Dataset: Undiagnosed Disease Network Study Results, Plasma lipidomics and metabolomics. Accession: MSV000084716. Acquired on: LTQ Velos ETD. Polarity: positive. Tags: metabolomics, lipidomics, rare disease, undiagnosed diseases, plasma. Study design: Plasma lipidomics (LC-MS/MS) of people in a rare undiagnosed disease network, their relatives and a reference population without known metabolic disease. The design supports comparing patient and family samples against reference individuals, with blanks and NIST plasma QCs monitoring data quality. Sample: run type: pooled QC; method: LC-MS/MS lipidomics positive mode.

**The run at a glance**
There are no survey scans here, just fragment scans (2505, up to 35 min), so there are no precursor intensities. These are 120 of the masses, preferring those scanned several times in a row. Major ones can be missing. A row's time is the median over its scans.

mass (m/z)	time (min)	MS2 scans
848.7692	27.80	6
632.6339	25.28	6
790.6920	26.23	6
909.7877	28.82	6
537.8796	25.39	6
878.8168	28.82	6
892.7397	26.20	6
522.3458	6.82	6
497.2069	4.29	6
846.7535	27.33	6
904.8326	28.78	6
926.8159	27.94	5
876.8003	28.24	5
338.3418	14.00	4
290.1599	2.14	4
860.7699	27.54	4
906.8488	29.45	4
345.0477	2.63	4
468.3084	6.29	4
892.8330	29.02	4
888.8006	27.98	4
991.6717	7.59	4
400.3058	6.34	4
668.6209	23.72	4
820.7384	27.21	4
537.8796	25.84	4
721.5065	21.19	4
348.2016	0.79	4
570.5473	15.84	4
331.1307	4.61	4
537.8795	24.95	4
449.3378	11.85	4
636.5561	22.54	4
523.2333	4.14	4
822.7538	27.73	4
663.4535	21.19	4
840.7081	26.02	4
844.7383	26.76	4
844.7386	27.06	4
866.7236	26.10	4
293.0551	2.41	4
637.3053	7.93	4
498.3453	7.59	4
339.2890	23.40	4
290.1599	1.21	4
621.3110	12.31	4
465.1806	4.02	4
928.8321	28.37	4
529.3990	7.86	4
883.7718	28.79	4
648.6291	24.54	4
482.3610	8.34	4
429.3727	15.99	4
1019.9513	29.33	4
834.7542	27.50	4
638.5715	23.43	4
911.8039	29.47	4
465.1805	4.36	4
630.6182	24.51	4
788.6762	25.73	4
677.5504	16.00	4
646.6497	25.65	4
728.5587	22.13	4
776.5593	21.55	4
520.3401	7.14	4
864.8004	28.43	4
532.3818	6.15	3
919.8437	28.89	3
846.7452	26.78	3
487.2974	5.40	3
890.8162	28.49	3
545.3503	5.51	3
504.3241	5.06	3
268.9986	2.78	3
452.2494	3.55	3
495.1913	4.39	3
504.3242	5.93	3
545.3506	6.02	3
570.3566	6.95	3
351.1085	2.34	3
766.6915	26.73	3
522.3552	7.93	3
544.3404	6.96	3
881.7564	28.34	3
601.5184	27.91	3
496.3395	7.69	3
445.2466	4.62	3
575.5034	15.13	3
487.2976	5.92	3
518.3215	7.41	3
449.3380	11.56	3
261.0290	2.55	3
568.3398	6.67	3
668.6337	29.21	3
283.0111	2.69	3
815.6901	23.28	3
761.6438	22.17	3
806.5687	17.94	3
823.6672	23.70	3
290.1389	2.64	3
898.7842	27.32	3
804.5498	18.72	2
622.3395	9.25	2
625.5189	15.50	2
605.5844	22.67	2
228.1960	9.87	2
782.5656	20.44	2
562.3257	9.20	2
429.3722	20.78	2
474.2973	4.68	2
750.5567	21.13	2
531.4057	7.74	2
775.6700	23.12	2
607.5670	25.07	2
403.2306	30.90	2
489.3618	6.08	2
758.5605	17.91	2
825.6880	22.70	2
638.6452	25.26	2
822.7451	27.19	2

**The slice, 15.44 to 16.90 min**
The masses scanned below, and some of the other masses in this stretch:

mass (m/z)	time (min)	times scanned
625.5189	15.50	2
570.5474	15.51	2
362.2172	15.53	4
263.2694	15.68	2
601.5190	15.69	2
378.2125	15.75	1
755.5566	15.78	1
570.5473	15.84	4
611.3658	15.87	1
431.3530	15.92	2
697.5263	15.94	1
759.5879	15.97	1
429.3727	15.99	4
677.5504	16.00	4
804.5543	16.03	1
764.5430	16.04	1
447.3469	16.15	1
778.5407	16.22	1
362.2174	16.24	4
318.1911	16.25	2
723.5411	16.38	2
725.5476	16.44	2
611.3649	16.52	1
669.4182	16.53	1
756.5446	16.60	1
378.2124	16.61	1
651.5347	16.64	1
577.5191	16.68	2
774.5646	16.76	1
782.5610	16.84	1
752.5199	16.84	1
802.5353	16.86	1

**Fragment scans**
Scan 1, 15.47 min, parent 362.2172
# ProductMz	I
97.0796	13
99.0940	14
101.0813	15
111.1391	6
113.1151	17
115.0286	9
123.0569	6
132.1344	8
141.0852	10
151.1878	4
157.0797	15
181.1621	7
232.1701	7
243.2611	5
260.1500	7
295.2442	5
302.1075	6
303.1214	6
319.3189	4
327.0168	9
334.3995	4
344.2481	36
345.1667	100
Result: Composition C17H32NO7+; not identified further. A better scan would help confirm this.

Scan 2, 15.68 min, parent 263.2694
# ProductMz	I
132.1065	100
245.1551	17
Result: Ion formula probably C14H35N2O2+. A better scan would help confirm this. Much of the strong signal is not assigned to this ion.

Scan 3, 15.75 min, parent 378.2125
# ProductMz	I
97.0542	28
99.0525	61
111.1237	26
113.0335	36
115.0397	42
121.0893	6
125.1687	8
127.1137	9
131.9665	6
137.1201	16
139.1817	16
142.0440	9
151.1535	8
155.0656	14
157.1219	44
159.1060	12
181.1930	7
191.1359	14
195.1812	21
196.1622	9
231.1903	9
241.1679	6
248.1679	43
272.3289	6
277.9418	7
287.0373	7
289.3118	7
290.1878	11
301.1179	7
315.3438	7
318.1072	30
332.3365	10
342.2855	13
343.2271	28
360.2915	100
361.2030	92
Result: By mass alone: 115.0397 C5H7O3+. No formula scored well. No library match.

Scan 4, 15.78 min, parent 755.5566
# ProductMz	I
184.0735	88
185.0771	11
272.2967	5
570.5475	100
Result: Candidate ion formulas, none certain: C45H75N2O7+, score 0.24. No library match.

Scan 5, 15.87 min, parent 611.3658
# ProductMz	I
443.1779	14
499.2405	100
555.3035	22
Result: Ion formula probably C40H52O3P+. Confidence 0.66. Likely class: Benzene and substituted derivatives.
Fragment ions: 443.1779 C28H28O3P+ | 499.2405 C32H36O3P+ | 555.3035 C36H44O3P+ (loss of C4H8)
Candidates for C40H51O3P [M+H]+, with the chance of each: CC(C)(C)c1ccc(OP(Oc2ccc(-c3ccccc3)cc2)Oc2ccc(C(C)(C)C)cc2C(C)(C)C)c(C(C)(C)C)c1 (in silico), p=10% | other, p=90%

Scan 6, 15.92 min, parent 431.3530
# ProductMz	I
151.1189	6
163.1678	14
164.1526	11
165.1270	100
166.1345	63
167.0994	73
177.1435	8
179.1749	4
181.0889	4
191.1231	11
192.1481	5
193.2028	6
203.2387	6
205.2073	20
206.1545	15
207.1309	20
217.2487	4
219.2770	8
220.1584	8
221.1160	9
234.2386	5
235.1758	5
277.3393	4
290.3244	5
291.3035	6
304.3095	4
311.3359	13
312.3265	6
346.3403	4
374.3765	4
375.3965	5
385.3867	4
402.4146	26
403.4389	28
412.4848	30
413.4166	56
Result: Ion formula probably C28H47O3+. A better scan would help confirm this.

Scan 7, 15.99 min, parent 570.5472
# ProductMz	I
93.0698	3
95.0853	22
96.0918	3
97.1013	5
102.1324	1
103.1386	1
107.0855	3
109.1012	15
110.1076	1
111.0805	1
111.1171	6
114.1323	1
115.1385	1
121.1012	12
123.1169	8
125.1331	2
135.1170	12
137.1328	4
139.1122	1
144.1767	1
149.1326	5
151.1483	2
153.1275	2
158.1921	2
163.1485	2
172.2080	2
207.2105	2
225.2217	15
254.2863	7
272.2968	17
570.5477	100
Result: By mass alone: 163.1485 C12H19+, 153.1275 C10H17O+, 151.1483 C11H19+, 149.1326 C11H17+, 137.1328 C10H17+, 135.1170 C10H15+, 125.1331 C9H17+, 123.1169 C9H15+, 121.1012 C9H13+, 111.1171 C8H15+, 111.0805 C7H11O+, 109.1012 C8H13+, 107.0855 C8H11+, 97.1013 C7H13+, 95.0853 C7H11+, 93.0698 C7H9+. No formula scored well. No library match.

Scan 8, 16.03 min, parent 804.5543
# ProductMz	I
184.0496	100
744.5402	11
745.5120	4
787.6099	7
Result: Ion formula probably C46H79NO8P+. A better scan would help confirm this. Confidence 0.79.

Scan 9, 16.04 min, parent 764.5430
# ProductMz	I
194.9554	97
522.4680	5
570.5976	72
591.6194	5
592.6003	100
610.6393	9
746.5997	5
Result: Ion formula probably C40H79NO10P+. A better scan would help confirm this.

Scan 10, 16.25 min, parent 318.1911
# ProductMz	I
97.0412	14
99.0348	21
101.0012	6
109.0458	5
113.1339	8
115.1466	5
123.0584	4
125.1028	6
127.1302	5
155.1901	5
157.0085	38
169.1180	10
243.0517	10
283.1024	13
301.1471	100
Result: Composition C15H28NO6+; not identified further. A better scan would help confirm this. Much of the strong signal is not assigned to this ion.

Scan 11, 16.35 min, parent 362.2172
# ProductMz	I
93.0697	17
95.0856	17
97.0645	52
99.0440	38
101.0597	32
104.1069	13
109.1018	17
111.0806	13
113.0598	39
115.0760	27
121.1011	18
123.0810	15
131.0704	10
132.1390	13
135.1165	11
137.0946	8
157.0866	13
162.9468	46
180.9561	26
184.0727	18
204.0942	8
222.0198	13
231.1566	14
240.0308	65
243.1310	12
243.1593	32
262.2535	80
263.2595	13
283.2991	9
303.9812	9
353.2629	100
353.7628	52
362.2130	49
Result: Composition C17H32NO7+; not identified further. A better scan would help confirm this.

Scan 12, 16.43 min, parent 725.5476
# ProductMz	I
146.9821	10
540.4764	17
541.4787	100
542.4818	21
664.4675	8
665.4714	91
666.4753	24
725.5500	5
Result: Ion formula probably C39H77N2NaO6P+. The selected precursor is its M+2 isotope peak.

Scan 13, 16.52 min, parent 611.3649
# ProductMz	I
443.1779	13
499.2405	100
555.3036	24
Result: Ion formula probably C40H52O3P+. Confidence 0.66. Likely class: Benzene and substituted derivatives.
Fragment ions: 443.1779 C28H28O3P+ | 499.2405 C32H36O3P+ | 555.3036 C36H44O3P+ (loss of C4H8)
Candidates for C40H51O3P [M+H]+, with the chance of each: CC(C)(C)c1ccc(OP(Oc2ccc(-c3ccccc3)cc2)Oc2ccc(C(C)(C)C)cc2C(C)(C)C)c(C(C)(C)C)c1 (in silico), p=10% | other, p=90%

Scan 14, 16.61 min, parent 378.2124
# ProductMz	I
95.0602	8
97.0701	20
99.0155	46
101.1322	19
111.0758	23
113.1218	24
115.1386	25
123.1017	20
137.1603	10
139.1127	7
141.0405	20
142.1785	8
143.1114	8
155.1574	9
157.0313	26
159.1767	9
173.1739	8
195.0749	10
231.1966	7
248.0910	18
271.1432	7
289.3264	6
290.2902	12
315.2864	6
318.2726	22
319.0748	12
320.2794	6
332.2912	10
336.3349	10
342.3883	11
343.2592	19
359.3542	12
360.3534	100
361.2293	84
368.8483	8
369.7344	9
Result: By mass alone: 101.1322 C7H17+, 95.0602 C5H7N2+. No formula scored well. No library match.

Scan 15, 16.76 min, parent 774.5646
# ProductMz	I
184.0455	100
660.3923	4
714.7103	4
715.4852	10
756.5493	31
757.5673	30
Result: Ion formula probably C42H81NO9P+. A better scan would help confirm this.

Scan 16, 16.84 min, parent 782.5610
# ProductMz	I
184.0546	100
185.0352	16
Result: Ion formula probably C44H79NO8P+. The selected precursor is its M+2 isotope peak.

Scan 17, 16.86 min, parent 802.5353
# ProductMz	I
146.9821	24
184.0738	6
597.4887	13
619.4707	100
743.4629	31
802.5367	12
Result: Likely the lipid PC 36:5 (C44H78NO8P, [M+Na]+). Confidence 0.85.
Fragment ions: 146.9821 C2H5NaO4P+ | 597.4887 C39H65O4+ | 743.4629 C41H69NaO8P+ (loss of C3H9N) | 802.5367 C44H78NNaO8P+ precursor

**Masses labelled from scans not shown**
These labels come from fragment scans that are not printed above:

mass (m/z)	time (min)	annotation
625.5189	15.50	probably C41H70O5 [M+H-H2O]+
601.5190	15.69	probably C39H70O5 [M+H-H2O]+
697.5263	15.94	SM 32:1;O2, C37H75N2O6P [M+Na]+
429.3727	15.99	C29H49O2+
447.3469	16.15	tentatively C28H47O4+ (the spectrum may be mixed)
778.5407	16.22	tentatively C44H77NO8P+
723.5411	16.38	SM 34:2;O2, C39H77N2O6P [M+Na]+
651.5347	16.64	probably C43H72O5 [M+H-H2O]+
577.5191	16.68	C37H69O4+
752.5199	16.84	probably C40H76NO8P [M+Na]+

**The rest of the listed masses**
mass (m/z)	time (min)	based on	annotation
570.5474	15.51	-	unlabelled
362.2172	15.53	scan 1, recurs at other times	probably C17H32NO7+ (perhaps background, or a peak's tail)
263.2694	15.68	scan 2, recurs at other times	tentatively C14H35N2O2+ (the spectrum may be mixed) (perhaps background, or a peak's tail)
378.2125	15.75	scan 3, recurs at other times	unlabelled (perhaps background, or a peak's tail)
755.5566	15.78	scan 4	unlabelled
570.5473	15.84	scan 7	unlabelled
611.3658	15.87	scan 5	tentatively C40H52O3P+
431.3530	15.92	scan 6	tentatively C28H47O3+
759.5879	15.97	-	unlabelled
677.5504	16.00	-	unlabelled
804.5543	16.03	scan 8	tentatively C46H79NO8P+
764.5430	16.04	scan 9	tentatively C40H79NO10P+
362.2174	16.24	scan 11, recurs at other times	probably C17H32NO7+ (perhaps background, or a peak's tail)
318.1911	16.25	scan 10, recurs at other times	probably C15H28NO6+ (the spectrum may be mixed) (perhaps background, or a peak's tail)
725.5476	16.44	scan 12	perhaps an isotope peak of C39H77N2NaO6P+
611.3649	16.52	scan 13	tentatively C40H52O3P+
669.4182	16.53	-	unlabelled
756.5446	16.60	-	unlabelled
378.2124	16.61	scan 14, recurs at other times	unlabelled (perhaps background, or a peak's tail)
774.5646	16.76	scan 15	tentatively C42H81NO9P+
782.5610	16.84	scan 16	perhaps an isotope peak of C44H79NO8P+
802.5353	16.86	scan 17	likely PC 36:5, C44H78NO8P [M+Na]+